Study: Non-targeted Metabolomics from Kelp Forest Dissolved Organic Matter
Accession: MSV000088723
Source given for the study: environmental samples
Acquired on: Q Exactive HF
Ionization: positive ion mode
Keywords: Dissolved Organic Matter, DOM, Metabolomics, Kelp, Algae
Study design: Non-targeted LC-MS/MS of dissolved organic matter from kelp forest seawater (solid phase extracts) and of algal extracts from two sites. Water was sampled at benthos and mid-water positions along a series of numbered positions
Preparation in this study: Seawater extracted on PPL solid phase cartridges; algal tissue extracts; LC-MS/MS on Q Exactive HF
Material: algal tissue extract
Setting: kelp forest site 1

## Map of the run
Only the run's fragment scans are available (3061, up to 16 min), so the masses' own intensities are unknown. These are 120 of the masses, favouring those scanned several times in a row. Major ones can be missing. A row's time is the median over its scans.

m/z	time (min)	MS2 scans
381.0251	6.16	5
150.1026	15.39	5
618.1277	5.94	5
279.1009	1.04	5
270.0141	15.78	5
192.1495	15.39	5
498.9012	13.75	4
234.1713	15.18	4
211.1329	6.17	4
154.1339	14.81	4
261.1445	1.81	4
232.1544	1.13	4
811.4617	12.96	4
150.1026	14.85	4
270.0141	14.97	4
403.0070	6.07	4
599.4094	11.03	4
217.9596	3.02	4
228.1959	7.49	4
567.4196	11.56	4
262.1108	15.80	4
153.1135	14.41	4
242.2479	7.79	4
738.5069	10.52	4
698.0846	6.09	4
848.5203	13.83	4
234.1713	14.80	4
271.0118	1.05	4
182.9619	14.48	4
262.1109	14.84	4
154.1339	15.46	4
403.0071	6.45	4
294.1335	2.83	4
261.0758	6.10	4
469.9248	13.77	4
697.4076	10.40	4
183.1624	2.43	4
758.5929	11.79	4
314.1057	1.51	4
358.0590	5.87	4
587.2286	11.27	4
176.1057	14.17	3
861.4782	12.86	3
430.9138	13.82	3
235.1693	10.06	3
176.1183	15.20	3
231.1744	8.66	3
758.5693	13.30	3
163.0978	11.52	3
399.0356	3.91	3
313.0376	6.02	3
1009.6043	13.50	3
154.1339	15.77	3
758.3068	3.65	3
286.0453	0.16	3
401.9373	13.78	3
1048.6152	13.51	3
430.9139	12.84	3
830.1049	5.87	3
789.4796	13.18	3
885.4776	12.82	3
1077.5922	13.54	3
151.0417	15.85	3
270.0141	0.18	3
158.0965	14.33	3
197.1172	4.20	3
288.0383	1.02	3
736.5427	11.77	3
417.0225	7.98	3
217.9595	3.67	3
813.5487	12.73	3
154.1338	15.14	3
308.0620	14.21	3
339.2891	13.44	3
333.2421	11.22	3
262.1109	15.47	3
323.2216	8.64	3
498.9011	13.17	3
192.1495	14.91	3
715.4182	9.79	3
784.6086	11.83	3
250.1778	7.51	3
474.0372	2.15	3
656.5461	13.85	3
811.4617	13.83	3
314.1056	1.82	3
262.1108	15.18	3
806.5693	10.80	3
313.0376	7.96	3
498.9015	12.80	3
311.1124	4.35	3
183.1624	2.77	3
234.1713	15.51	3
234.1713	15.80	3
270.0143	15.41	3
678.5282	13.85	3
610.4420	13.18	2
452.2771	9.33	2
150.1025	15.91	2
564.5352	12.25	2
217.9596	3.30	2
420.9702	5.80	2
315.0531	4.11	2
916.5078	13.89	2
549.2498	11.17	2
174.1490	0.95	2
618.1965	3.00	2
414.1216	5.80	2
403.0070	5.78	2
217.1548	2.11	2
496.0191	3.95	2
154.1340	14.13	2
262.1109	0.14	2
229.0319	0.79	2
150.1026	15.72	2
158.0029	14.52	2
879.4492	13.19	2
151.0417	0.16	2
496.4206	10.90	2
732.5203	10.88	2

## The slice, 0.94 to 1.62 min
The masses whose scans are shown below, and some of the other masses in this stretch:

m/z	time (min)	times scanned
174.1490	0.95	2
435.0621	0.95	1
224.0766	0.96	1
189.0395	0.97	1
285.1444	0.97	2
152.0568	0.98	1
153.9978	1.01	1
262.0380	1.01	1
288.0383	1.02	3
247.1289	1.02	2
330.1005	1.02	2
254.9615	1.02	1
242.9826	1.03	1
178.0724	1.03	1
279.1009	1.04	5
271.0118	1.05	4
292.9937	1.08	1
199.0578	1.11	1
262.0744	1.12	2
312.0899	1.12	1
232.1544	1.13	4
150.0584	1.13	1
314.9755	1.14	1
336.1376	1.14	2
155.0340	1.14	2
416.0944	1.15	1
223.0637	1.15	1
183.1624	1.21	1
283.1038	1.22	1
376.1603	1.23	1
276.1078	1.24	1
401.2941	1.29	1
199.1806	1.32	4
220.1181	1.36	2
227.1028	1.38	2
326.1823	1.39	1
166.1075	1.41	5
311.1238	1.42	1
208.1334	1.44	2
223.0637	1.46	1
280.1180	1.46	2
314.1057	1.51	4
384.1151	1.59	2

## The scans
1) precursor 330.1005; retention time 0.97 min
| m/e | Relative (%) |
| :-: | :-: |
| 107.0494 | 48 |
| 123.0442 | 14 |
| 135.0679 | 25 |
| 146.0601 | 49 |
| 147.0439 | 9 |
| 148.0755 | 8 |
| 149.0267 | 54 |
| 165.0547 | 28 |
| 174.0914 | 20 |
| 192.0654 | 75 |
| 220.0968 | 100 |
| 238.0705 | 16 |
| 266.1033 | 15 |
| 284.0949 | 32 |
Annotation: C14H20NO6S+; most likely C14H19NO6S as [M+H]+. No structure assigned. Confidence 0.99.
Peak formulas, by exact mass:
  107.0494 = C7H7O+
  123.0442 = C7H7O2+
  135.0679 = C8H9NO+•
  146.0601 = C9H8NO+
  147.0439 = C9H7O2+
  148.0755 = C9H10NO+
  149.0267 = C5H9O3S+
  165.0547 = C9H9O3+
  174.0914 = C11H12NO+
  192.0654 = C10H10NO3+
  220.0968 = C12H14NO3+
  266.1033 = C13H16NO5+ (loss of CH4OS)
Candidates for C14H19NO6S [M+H]+, with the chance of each:
  0.22 C[S+]([O-])CCC(NC(Cc1ccc(O)cc1)C(=O)O)C(=O)O (in silico)
  0.78 other

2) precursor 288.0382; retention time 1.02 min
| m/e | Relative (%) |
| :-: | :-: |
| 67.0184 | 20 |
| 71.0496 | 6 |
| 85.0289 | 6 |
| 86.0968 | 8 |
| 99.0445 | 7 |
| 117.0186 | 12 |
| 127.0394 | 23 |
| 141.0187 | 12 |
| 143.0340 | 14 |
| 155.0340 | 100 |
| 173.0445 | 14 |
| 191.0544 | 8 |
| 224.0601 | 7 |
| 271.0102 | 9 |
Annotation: Tentative composition C7H14NO9S+. Confidence 0.51.
Peak formulas, by exact mass:
  67.0184 = C4H3O+
  71.0496 = C4H7O+
  85.0289 = C4H5O2+
  99.0445 = C5H7O2+
  117.0186 = C4H5O4+
  127.0394 = C6H7O3+
  141.0187 = C6H5O4+
  143.0340 = C6H7O4+
  155.0340 = C7H7O4+

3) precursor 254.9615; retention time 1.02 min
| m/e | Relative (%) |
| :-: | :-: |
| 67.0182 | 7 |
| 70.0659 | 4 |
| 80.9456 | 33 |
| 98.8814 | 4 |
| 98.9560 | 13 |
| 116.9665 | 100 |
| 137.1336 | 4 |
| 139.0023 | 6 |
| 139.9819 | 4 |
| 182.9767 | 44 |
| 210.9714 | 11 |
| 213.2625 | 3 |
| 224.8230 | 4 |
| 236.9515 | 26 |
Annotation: Reads as inorganic or metal-containing ion. Confidence 0.80.

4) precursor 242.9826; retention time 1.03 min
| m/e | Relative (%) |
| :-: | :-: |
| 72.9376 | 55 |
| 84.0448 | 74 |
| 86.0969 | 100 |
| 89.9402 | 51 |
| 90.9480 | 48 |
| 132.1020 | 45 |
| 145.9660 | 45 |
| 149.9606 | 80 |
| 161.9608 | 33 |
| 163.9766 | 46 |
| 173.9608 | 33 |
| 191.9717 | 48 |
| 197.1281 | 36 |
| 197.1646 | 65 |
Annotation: Reads as inorganic or metal-containing ion. Confidence 0.65.

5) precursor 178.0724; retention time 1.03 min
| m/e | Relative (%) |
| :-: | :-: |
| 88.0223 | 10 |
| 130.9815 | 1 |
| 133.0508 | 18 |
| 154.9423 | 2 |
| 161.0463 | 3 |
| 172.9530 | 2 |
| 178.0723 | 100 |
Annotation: C7H8N5O+; most likely C7H7N5O as [M+H]+. No structure assigned. Confidence 0.90.
Peak formulas, by exact mass:
  133.0508 = C6H5N4+ (loss of CH3NO)
  161.0463 = C7H5N4O+ (loss of NH3)
  178.0723 = precursor
Candidates, with the chance of each:
  0.07 2-Amino-4-hydroxypteridine, Cc1cnc2[nH]c(=N)nc(O)c2n1 as [M+H]+
  0.06 2-Amino-4-hydroxy-6-(hydroxymethyl)-7,8-dihydropteridine, Nc1nc(=O)c2c([nH]1)NCC(CO)=N2 as [M+H-H2O]+
  0.87 other

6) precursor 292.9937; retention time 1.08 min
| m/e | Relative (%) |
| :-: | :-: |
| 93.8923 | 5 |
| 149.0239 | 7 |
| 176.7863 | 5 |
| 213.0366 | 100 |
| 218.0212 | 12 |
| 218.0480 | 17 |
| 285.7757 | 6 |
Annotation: C7H10NaO9S+; most likely C7H10O9S as [M+Na]+. No structure assigned. This ion alone may not settle the call. Confidence 0.87.
Peak formulas, by exact mass:
  213.0366 = C7H10NaO6+ (loss of SO3)

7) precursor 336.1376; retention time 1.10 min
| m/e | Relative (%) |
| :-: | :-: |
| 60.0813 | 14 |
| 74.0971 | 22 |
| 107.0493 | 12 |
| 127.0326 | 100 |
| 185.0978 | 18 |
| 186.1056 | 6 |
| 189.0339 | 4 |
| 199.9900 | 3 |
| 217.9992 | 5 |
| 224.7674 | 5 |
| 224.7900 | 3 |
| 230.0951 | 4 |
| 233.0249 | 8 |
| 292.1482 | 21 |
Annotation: Tentative composition C16H22N3O3S+. Confidence 0.51.
Peak formulas, by exact mass:
  60.0813 = C3H10N+
  74.0971 = C4H12N+
  107.0493 = C7H7O+
  127.0326 = C5H7N2S+
  186.1056 = C8H16N3S+
  292.1482 = C15H22N3OS+ (loss of CO2)
Candidates for C16H21N3O3S [M+H]+, with the chance of each:
  0.15 C[N+](C)(C)C(Cc1cnc(SCc2ccc(O)cc2)[nH]1)C(=O)[O-] (in silico)
  0.85 other

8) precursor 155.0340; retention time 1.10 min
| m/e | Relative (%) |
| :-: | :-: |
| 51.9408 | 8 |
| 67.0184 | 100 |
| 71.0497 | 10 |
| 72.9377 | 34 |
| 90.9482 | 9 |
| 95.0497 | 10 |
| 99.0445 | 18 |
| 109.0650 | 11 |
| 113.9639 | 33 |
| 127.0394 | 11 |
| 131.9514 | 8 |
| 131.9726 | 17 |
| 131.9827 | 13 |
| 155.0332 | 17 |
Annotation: Composition C7H7O4+; not identified further. Confidence 0.99.
Peak formulas, by exact mass:
  67.0184 = C4H3O+ (loss of C3H4O3)
  71.0497 = C4H7O+ (loss of C3O3)
  99.0445 = C5H7O2+ (loss of C2O2)
  127.0394 = C6H7O3+ (loss of CO)
  155.0332 = precursor

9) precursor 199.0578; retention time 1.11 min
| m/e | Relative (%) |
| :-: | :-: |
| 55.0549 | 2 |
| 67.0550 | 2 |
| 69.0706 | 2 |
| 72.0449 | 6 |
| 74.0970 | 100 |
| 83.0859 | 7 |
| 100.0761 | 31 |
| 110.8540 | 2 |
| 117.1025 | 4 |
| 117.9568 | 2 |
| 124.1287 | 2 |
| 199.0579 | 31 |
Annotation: Not annotated.

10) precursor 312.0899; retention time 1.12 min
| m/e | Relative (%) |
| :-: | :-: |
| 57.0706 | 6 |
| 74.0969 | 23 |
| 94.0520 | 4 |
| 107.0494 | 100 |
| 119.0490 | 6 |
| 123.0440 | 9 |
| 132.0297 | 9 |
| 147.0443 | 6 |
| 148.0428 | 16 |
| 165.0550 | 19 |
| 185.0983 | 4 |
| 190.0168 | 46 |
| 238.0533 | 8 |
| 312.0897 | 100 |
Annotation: Composition C14H18NO5S+; not identified further. This ion alone may not settle the call. Confidence 0.94.
Peak formulas, by exact mass:
  57.0706 = C4H9+
  74.0969 = C4H12N+
  107.0494 = C7H7O+
  119.0490 = C8H7O+
  123.0440 = C7H7O2+
  132.0297 = C4H6NO4+
  147.0443 = C9H7O2+
  148.0428 = C5H10NO2S+
  165.0550 = C9H9O3+
  190.0168 = C6H8NO4S+
  238.0533 = C11H12NO3S+ (loss of C3H6O2)
  312.0897 = precursor

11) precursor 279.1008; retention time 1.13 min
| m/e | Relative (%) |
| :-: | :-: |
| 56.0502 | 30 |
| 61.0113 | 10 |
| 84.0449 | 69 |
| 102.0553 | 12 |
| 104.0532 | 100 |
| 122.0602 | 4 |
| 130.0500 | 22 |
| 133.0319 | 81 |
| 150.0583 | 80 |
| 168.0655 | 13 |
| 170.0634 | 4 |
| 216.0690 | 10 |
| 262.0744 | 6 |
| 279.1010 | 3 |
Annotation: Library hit: gamma-Glutamylmethionine; C10H18N2O5S; [M+H]+; CSCCC(N=C(O)CCC(N)C(=O)O)C(=O)O.
Peak formulas, by exact mass:
  56.0502 = C3H6N+
  61.0113 = C2H5S+
  84.0449 = C4H6NO+
  102.0553 = C4H8NO2+
  104.0532 = C4H10NS+
  122.0602 = C7H8NO+
  130.0500 = C5H8NO3+
  133.0319 = C5H9O2S+
  150.0583 = C5H12NO2S+
  168.0655 = C8H10NO3+
  170.0634 = C8H12NOS+
  216.0690 = C9H14NO3S+ (loss of CH5NO2)
  262.0744 = C10H16NO5S+ (loss of NH3)
  279.1010 = precursor

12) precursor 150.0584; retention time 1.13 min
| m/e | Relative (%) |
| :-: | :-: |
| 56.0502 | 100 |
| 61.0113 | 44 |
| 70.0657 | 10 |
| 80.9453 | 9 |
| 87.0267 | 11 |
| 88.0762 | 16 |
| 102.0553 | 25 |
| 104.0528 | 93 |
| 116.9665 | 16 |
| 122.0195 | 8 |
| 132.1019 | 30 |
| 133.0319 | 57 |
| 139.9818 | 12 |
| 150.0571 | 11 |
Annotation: Likely Methionine, CSCCC(N)C(=O)O (C5H11NO2S, [M+H]+). Confidence 0.89. Likely class: Carboxylic acids and derivatives.
Peak formulas, by exact mass:
  56.0502 = C3H6N+ (loss of C2H6O2S)
  61.0113 = C2H5S+ (loss of C3H7NO2)
  70.0657 = C4H8N+ (loss of CH4O2S)
  87.0267 = C4H7S+ (loss of CH5NO2)
  88.0762 = C4H10NO+ (loss of CH2OS)
  102.0553 = C4H8NO2+ (loss of CH4S)
  104.0528 = C4H10NS+ (loss of CH2O2)
  133.0319 = C5H9O2S+ (loss of NH3)
  150.0571 = precursor
Candidates for C5H11NO2S [M+H]+, with the chance of each:
  0.89 Methionine, CSCCC(N)C(=O)O
  0.11 other

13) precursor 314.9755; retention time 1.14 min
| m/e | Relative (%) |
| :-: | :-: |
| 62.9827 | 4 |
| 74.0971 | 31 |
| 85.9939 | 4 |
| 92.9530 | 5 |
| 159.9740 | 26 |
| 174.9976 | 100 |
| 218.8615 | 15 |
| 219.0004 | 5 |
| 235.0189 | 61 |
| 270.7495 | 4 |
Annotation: Appears at about the same time as scan 6, and the two masses fit one molecule, C7H10O9S, as [M+Na]+ there and [M+2Na-H]+ here. Without that clue: Neutral losses: SO3 to 235.0189. Low-mass fragments fit 74.0971 C4H12N+.

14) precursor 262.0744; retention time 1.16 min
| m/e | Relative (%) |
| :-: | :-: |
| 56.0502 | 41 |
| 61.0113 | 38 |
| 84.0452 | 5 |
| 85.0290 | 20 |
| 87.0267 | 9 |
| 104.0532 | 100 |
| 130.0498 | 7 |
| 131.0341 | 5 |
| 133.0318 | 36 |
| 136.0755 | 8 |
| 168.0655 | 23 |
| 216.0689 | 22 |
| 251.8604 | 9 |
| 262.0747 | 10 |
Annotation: Comes out with scan 11, and together they fit one molecule, C10H18N2O5S, as [M+H]+ there and [M+H-NH3]+ here. So this ion is probably C10H16NO5S+.
Peak formulas, by exact mass:
  56.0502 = C3H6N+
  61.0113 = C2H5S+
  84.0452 = C4H6NO+
  85.0290 = C4H5O2+
  87.0267 = C4H7S+
  104.0532 = C4H10NS+
  130.0498 = C5H8NO3+
  131.0341 = C5H7O4+
  133.0318 = C5H9O2S+
  136.0755 = C8H10NO+
  168.0655 = C8H10NO3+ (loss of C2H6O2S)
  216.0689 = C9H14NO3S+ (loss of CH2O2)
  262.0747 = precursor
Candidates for C10H15NO5S [M+H]+, with the chance of each:
  0.05 CSCCC(NC(=O)C1CCC(=O)O1)C(=O)O (in silico)
  0.05 CSCCC(NC(=O)C1=COCCO1)C(=O)O
  0.04 CSCCC(NC(=O)CCC(=O)C=O)C(=O)O (in silico)
  0.86 other

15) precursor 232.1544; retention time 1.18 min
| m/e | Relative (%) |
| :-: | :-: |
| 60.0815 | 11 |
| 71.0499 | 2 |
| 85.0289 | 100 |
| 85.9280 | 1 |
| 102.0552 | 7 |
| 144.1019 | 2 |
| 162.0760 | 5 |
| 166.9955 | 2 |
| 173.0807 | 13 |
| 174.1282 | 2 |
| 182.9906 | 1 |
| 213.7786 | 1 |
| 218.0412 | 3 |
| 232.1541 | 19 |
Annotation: [M]+ of CAR 4:0, C11H22NO4; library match, given at the level the spectrum supports. The spectrum gives chain length, not branching or attachment site.
Peak formulas, by exact mass:
  60.0815 = C3H10N+
  71.0499 = C4H7O+
  85.0289 = C4H5O2+
  144.1019 = C7H14NO2+ (loss of C4H8O2)
  173.0807 = C8H13O4+ (loss of C3H9N)
  232.1541 = precursor

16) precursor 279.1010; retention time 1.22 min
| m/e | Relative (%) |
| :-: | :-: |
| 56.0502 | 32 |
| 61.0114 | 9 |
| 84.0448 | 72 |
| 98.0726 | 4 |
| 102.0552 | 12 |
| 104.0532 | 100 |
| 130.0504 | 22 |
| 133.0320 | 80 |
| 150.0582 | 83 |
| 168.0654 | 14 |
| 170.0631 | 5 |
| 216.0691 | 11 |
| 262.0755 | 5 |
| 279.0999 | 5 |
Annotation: Putatively gamma-Glutamylmethionine (C10H18N2O5S, [M+H]+): CSCCC(N=C(O)CCC(N)C(=O)O)C(=O)O.
Peak formulas, by exact mass:
  56.0502 = C3H6N+
  61.0114 = C2H5S+
  84.0448 = C4H6NO+
  102.0552 = C4H8NO2+
  104.0532 = C4H10NS+
  130.0504 = C5H8NO3+
  133.0320 = C5H9O2S+
  150.0582 = C5H12NO2S+
  168.0654 = C8H10NO3+
  170.0631 = C8H12NOS+
  216.0691 = C9H14NO3S+ (loss of CH5NO2)
  262.0755 = C10H16NO5S+ (loss of NH3)
  279.0999 = precursor

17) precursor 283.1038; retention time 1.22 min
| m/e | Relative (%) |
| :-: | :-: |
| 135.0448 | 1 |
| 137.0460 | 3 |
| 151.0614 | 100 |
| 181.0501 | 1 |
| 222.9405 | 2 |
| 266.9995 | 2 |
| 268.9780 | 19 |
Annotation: C11H15N4O5+; most likely C11H14N4O5 as [M+H]+. No structure assigned. Confidence 0.72.
Peak formulas, by exact mass:
  151.0614 = C6H7N4O+

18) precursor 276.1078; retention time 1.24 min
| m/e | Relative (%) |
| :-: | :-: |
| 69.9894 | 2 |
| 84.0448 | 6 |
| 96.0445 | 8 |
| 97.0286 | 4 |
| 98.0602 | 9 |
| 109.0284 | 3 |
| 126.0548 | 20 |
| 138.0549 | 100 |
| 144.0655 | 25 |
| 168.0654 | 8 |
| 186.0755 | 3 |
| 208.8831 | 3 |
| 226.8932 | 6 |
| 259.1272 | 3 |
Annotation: Likely N-Acetylmuramic Acid, CC(=O)NC1C(O)OC(CO)C(O)C1OC(C)C(=O)O (C11H19NO8, [M+H-H2O]+). Confidence 0.77.
Peak formulas, by exact mass:
  84.0448 = C4H6NO+
  96.0445 = C5H6NO+
  98.0602 = C5H8NO+
  126.0548 = C6H8NO2+
  138.0549 = C7H8NO2+
  144.0655 = C6H10NO3+
  168.0654 = C8H10NO3+
Candidates, with the chance of each:
  0.77 N-Acetylmuramic Acid, CC(=O)NC1C(O)OC(CO)C(O)C1OC(C)C(=O)O as [M+H-H2O]+
  0.13 CC(O)=NC1C2OCC(O2)C(O)C1OC(C)C(=O)O as [M+H]+
  0.10 other

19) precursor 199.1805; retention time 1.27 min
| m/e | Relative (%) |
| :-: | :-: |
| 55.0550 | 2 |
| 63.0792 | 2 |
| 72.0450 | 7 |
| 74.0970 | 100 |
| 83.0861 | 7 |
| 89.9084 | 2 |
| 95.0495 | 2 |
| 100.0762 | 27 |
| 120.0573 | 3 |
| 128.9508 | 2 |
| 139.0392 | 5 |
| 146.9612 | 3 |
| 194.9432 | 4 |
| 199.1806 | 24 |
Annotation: C11H23N2O+; most likely C11H22N2O as [M+H]+. No structure assigned. Confidence 0.95.
Peak formulas, by exact mass:
  72.0450 = C3H6NO+
  74.0970 = C4H12N+
  83.0861 = C6H11+
  100.0762 = C5H10NO+ (loss of C6H13N)
  199.1806 = precursor
Candidates for C11H22N2O [M+H]+, with the chance of each:
  0.20 3-cyclohexyl-1,1-diethylurea, CCN(CC)C(=O)NC1CCCCC1
  0.80 other

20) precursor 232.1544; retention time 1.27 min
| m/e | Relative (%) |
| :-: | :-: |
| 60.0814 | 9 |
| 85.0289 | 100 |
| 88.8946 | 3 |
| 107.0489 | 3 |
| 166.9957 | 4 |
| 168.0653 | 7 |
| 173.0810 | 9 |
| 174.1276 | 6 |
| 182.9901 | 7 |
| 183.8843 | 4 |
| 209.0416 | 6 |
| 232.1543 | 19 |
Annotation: CAR 4:0, C11H21NO4, [M+H]+; acylcarnitine by its class-specific fragments.
Peak formulas, by exact mass:
  60.0814 = C3H10N+
  85.0289 = C4H5O2+
  173.0810 = C8H13O4+ (loss of C3H9N)
  232.1543 = precursor

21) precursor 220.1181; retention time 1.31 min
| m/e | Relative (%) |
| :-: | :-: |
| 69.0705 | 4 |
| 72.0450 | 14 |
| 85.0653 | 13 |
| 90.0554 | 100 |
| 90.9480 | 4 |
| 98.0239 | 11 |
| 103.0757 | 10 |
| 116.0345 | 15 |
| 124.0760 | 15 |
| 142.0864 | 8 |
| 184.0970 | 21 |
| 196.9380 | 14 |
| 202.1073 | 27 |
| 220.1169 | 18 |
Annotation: pantothenic acid, C9H17NO5, [M+H]+, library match (level 2). SMILES CC(C)(CO)C(O)C(=O)NCCC(=O)O.
Peak formulas, by exact mass:
  69.0705 = C5H9+
  72.0450 = C3H6NO+
  85.0653 = C5H9O+
  90.0554 = C3H8NO2+
  98.0239 = C4H4NO2+
  103.0757 = C5H11O2+
  116.0345 = C4H6NO3+
  124.0760 = C7H10NO+
  142.0864 = C7H12NO2+ (loss of C2H6O3)
  184.0970 = C9H14NO3+ (loss of 2 H2O)
  202.1073 = C9H16NO4+ (loss of H2O)
  220.1169 = precursor

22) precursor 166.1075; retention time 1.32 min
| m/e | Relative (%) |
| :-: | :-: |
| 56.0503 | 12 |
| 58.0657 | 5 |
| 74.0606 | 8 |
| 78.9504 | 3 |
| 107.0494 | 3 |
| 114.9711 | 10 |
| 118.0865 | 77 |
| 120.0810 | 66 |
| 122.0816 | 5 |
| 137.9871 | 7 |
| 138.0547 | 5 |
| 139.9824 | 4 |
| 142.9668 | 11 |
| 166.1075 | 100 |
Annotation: Composition C6H16NO4+; not identified further. Confidence 1.00.
Peak formulas, by exact mass:
  56.0503 = C3H6N+
  58.0657 = C3H8N+
  74.0606 = C3H8NO+ (loss of C3H8O3)
  118.0865 = C5H12NO2+ (loss of CH4O2)
  122.0816 = C4H12NO3+ (loss of C2H4O)
  166.1075 = precursor
Candidates for C6H15NO4 [M+H]+, with the chance of each:
  0.45 2-hydroxy-N,N-bis(2-hydroxyethyl)ethanamine oxide, [O-][N+](CCO)(CCO)CCO
  0.55 other

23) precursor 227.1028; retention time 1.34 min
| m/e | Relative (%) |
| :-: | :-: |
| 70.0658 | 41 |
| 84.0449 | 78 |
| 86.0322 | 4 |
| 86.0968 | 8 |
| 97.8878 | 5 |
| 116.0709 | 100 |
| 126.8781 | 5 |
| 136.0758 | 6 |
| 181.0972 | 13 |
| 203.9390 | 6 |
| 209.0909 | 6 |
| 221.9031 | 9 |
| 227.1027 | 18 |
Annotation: C10H14N2O4, seen as [M+H]+. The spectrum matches PyroGlu-Pro, O=C1CCC(C(=O)N2CCCC2C(=O)O)N1 (MSI level 2).
Peak formulas, by exact mass:
  70.0658 = C4H8N+ pyrrolinium (proline/pyrrolidine immonium)
  84.0449 = C4H6NO+
  116.0709 = C5H10NO2+
  181.0972 = C9H13N2O2+ (loss of CH2O2)
  227.1027 = precursor

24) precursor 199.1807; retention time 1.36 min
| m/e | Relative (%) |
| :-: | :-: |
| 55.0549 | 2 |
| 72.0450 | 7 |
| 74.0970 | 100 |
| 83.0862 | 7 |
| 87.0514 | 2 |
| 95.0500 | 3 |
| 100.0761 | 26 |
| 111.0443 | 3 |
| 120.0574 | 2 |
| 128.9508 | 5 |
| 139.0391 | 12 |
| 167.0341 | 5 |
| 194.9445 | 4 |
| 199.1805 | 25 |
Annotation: C11H23N2O+; most likely C11H22N2O as [M+H]+. No structure assigned. Confidence 0.94. Likely class: Organic carbonic acids and derivatives.
Peak formulas, by exact mass:
  72.0450 = C3H6NO+
  74.0970 = C4H12N+
  83.0862 = C6H11+
  100.0761 = C5H10NO+ (loss of C6H13N)
  199.1805 = precursor
Candidates for C11H22N2O [M+H]+, with the chance of each:
  0.20 3-cyclohexyl-1,1-diethylurea, CCN(CC)C(=O)NC1CCCCC1
  0.80 other

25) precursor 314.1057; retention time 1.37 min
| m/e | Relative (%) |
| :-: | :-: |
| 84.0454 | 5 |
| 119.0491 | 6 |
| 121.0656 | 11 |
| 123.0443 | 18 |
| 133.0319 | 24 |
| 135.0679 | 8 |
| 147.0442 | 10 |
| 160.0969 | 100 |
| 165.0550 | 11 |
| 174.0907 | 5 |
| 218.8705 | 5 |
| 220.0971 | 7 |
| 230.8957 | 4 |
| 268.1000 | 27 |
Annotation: [M+H]+ of C14H19NO5S: CSCCC(NC(Cc1ccc(O)cc1)C(=O)O)C(=O)O. Confidence 0.95. Likely class: Carboxylic acids and derivatives.
Peak formulas, by exact mass:
  84.0454 = C4H6NO+
  119.0491 = C8H7O+
  121.0656 = C8H9O+
  123.0443 = C7H7O2+
  133.0319 = C5H9O2S+
  147.0442 = C9H7O2+
  160.0969 = C7H14NO3+
  165.0550 = C9H9O3+
  220.0971 = C12H14NO3+ (loss of C2H6O2S)
Candidates for C14H19NO5S [M+H]+, with the chance of each:
  0.95 CSCCC(NC(Cc1ccc(O)cc1)C(=O)O)C(=O)O
  0.05 other

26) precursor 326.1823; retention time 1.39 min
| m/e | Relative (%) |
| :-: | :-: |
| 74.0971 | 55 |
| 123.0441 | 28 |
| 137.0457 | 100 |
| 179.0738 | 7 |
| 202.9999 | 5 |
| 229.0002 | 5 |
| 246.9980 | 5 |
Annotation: Low-mass fragments fit 137.0457 C5H5N4O+, 123.0441 C7H7O2+, 74.0971 C4H12N+.

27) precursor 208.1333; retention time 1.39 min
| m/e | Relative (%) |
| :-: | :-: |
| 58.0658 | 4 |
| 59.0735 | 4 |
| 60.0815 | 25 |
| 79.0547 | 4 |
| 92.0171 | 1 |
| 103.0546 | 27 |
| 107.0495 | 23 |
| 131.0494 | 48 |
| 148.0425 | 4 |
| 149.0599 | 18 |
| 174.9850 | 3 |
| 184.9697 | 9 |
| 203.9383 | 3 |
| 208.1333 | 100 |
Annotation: Composition C12H18NO2+; not identified further. Confidence 1.00.
Peak formulas, by exact mass:
  58.0658 = C3H8N+
  60.0815 = C3H10N+
  79.0547 = C6H7+
  103.0546 = C8H7+
  107.0495 = C7H7O+
  131.0494 = C9H7O+
  149.0599 = C9H9O2+ (loss of C3H9N)
  208.1333 = precursor

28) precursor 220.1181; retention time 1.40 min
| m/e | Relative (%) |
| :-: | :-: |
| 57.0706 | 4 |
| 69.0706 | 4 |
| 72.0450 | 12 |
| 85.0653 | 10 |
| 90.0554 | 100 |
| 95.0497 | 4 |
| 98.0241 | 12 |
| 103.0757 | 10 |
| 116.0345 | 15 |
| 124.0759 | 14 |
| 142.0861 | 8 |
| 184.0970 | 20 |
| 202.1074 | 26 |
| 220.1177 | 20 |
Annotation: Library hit: pantothenic acid; C9H17NO5; [M+H]+; CC(C)(CO)C(O)C(=O)NCCC(=O)O.
Peak formulas, by exact mass:
  57.0706 = C4H9+
  69.0706 = C5H9+
  72.0450 = C3H6NO+
  85.0653 = C5H9O+
  90.0554 = C3H8NO2+
  95.0497 = C6H7O+
  98.0241 = C4H4NO2+
  103.0757 = C5H11O2+
  116.0345 = C4H6NO3+
  124.0759 = C7H10NO+
  142.0861 = C7H12NO2+ (loss of C2H6O3)
  184.0970 = C9H14NO3+ (loss of 2 H2O)
  202.1074 = C9H16NO4+ (loss of H2O)
  220.1177 = precursor

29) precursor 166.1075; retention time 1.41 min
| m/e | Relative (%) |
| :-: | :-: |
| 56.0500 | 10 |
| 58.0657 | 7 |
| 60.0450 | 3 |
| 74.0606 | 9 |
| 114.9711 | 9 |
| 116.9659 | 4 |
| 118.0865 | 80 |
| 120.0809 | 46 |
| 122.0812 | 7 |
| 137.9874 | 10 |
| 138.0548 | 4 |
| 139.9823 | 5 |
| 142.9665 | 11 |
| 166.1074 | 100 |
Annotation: Composition C6H16NO4+; not identified further. Confidence 1.00.
Peak formulas, by exact mass:
  56.0500 = C3H6N+
  58.0657 = C3H8N+
  74.0606 = C3H8NO+ (loss of C3H8O3)
  118.0865 = C5H12NO2+ (loss of CH4O2)
  122.0812 = C4H12NO3+ (loss of C2H4O)
  166.1074 = precursor
Candidates for C6H15NO4 [M+H]+, with the chance of each:
  0.45 2-hydroxy-N,N-bis(2-hydroxyethyl)ethanamine oxide, [O-][N+](CCO)(CCO)CCO
  0.55 other

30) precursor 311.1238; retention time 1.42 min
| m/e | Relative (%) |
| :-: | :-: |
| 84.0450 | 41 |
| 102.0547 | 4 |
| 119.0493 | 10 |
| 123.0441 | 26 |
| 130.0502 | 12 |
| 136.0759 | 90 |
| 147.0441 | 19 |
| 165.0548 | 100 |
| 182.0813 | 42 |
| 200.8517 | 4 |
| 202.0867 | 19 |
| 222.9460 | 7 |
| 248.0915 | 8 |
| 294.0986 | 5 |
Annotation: Neutral formula C14H18N2O6 ([M+H]+); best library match Glutamyltyrosine, SMILES N(C(=O)CCC(N)C(=O)O)C(Cc1ccc(O)cc1)C(=O)O. A positional isomer or stereoisomer could give the same spectrum.
Peak formulas, by exact mass:
  84.0450 = C4H6NO+
  119.0493 = C8H7O+
  123.0441 = C7H7O2+
  130.0502 = C5H8NO3+
  136.0759 = C8H10NO+ tyrosine immonium
  147.0441 = C9H7O2+
  165.0548 = C9H9O3+
  182.0813 = C9H12NO3+
  202.0867 = C12H12NO2+
  248.0915 = C13H14NO4+ (loss of CH5NO2)
  294.0986 = C14H16NO6+ (loss of NH3)

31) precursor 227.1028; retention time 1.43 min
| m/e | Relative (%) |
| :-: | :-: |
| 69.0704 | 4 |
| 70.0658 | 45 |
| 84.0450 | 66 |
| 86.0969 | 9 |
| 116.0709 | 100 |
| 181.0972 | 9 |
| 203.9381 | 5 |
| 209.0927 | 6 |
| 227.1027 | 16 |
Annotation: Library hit: PyroGlu-Pro; C10H14N2O4; [M+H]+; O=C1CCC(C(=O)N2CCCC2C(=O)O)N1. Isomers are not excluded.
Peak formulas, by exact mass:
  70.0658 = C4H8N+ pyrrolinium (proline/pyrrolidine immonium)
  84.0450 = C4H6NO+
  116.0709 = C5H10NO2+
  181.0972 = C9H13N2O2+ (loss of CH2O2)
  209.0927 = C10H13N2O3+ (loss of H2O)
  227.1027 = precursor

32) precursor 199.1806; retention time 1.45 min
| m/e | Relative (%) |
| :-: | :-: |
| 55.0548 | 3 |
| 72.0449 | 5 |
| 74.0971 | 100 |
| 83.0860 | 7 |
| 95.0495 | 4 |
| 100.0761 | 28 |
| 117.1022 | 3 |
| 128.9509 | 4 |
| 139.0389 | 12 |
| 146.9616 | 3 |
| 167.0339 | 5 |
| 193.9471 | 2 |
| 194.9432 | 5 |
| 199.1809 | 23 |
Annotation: C11H23N2O+; most likely C11H22N2O as [M+H]+. No structure assigned. Confidence 0.93.
Peak formulas, by exact mass:
  72.0449 = C3H6NO+
  74.0971 = C4H12N+
  83.0860 = C6H11+
  100.0761 = C5H10NO+ (loss of C6H13N)
  199.1809 = precursor
Candidates for C11H22N2O [M+H]+, with the chance of each:
  0.20 3-cyclohexyl-1,1-diethylurea, CCN(CC)C(=O)NC1CCCCC1
  0.80 other

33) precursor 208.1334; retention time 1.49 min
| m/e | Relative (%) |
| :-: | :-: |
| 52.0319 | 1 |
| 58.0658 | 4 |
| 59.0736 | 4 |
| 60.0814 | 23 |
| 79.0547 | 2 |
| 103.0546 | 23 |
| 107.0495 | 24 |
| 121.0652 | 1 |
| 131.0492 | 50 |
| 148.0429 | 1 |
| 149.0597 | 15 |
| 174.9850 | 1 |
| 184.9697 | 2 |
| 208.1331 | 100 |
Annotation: Composition C12H18NO2+; not identified further. Confidence 1.00.
Peak formulas, by exact mass:
  58.0658 = C3H8N+
  60.0814 = C3H10N+
  79.0547 = C6H7+
  103.0546 = C8H7+
  107.0495 = C7H7O+
  131.0492 = C9H7O+
  149.0597 = C9H9O2+ (loss of C3H9N)
  208.1331 = precursor

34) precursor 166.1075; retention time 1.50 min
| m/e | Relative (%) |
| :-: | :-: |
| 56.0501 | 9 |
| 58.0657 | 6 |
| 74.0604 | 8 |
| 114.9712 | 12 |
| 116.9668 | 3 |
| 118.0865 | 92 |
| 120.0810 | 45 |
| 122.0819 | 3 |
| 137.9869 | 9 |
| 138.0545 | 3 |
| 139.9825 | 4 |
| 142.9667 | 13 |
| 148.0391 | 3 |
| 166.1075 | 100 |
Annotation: Composition C6H16NO4+; not identified further. Confidence 1.00.
Peak formulas, by exact mass:
  56.0501 = C3H6N+
  58.0657 = C3H8N+
  74.0604 = C3H8NO+ (loss of C3H8O3)
  118.0865 = C5H12NO2+ (loss of CH4O2)
  166.1075 = precursor
Candidates for C6H15NO4 [M+H]+, with the chance of each:
  0.45 2-hydroxy-N,N-bis(2-hydroxyethyl)ethanamine oxide, [O-][N+](CCO)(CCO)CCO
  0.55 other

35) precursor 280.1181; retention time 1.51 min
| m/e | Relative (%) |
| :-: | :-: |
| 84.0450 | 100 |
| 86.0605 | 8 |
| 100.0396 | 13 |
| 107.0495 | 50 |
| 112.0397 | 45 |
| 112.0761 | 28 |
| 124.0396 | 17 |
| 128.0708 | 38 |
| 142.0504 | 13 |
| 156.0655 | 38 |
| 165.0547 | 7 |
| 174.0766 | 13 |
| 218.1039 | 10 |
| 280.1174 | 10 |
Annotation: C14H18NO5+; most likely C14H17NO5 as [M+H]+. No structure assigned. Confidence 0.76.
Peak formulas, by exact mass:
  84.0450 = C4H6NO+
  86.0605 = C4H8NO+
  100.0396 = C4H6NO2+
  107.0495 = C7H7O+
  112.0397 = C5H6NO2+
  112.0761 = C6H10NO+
  124.0396 = C6H6NO2+
  128.0708 = C6H10NO2+
  142.0504 = C6H8NO3+
  156.0655 = C7H10NO3+
  165.0547 = C9H9O3+
  174.0766 = C7H12NO4+
  280.1174 = precursor
Candidates for C14H17NO5 [M+H]+, with the chance of each:
  0.49 COC1CC(=NO)C2OC(c3ccccc3)OCC2O1
  0.51 other

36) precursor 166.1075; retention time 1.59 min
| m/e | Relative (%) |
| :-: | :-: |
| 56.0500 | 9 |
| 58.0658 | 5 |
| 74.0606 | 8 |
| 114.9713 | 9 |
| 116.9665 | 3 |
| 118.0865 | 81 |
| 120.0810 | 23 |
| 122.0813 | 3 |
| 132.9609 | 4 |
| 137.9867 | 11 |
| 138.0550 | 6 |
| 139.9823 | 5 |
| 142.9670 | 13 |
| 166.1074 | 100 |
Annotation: Composition C6H16NO4+; not identified further. Confidence 1.00.
Peak formulas, by exact mass:
  56.0500 = C3H6N+
  58.0658 = C3H8N+
  74.0606 = C3H8NO+ (loss of C3H8O3)
  118.0865 = C5H12NO2+ (loss of CH4O2)
  122.0813 = C4H12NO3+ (loss of C2H4O)
  166.1074 = precursor
Candidates for C6H15NO4 [M+H]+, with the chance of each:
  0.45 2-hydroxy-N,N-bis(2-hydroxyethyl)ethanamine oxide, [O-][N+](CCO)(CCO)CCO
  0.55 other

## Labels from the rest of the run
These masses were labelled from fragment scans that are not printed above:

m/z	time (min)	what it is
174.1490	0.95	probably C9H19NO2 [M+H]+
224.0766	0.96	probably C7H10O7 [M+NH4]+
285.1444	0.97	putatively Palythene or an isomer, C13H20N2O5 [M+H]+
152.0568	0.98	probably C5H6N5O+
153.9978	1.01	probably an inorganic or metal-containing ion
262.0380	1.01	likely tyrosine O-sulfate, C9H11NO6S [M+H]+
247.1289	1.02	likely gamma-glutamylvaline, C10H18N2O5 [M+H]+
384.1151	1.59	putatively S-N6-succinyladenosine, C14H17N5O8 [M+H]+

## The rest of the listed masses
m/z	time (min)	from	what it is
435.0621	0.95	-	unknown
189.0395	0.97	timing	probably [M+H-H2O]+ of the molecule that gives 224.0766 (C7H10O7)
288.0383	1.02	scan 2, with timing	probably [M+NH4]+ of the molecule that gives 292.9937 (C7H10O9S)
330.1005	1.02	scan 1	probably C14H19NO6S [M+H]+
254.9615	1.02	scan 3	probably an inorganic or metal-containing ion
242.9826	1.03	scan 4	probably an inorganic or metal-containing ion
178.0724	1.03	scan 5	probably C7H7N5O [M+H]+
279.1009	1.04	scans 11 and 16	putatively gamma-Glutamylmethionine, C10H18N2O5S [M+H]+
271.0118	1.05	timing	probably [M+H]+ of the molecule that gives 292.9937 (C7H10O9S)
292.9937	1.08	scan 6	probably C7H10O9S [M+Na]+
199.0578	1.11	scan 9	unknown
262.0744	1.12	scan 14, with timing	probably [M+H-NH3]+ of the molecule that gives 279.1009 (putatively gamma-Glutamylmethionine)
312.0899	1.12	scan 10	probably C14H18NO5S+
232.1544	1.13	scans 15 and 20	putatively CAR 4:0, C11H22NO4 [M]+
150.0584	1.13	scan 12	likely Methionine, C5H11NO2S [M+H]+
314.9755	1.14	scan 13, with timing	probably [M+2Na-H]+ of the molecule that gives 292.9937 (C7H10O9S)
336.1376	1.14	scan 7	tentatively C16H22N3O3S+
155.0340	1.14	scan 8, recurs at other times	C7H7O4+ (perhaps background, or a peak's tail)
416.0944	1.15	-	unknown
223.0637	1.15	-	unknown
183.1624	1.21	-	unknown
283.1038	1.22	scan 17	probably C11H14N4O5 [M+H]+
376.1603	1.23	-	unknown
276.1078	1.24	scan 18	likely N-Acetylmuramic Acid, C11H19NO8 [M+H-H2O]+
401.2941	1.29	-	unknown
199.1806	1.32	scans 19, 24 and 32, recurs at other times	probably C11H22N2O [M+H]+ (perhaps background, or a peak's tail)
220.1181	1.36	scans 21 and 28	putatively pantothenic acid, C9H17NO5 [M+H]+
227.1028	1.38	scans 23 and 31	putatively PyroGlu-Pro, C10H14N2O4 [M+H]+
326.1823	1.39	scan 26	unknown
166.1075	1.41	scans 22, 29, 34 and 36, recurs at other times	C6H16NO4+ (perhaps background, or a peak's tail)
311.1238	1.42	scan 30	putatively Glutamyltyrosine, C14H18N2O6 [M+H]+
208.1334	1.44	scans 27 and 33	C12H18NO2+
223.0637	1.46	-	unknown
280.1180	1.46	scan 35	probably C14H17NO5 [M+H]+
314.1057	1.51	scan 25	CSCCC(NC(Cc1ccc(O)cc1)C(=O)O)C(=O)O, C14H19NO5S [M+H]+

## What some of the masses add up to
- At 0.96 min, 2 masses probably come from one molecule, C7H10O7: 224.0766 [M+NH4]+ and 189.0395 [M+H-H2O]+.
- At 1.04 min, 2 masses probably come from one molecule, putatively gamma-Glutamylmethionine (C10H18N2O5S): 279.1009 [M+H]+ and 262.0744 [M+H-NH3]+.
- At 1.08 min, 4 masses probably come from one molecule, C7H10O9S: 292.9937 [M+Na]+, 271.0118 [M+H]+, 288.0383 [M+NH4]+ and 314.9755 [M+2Na-H]+.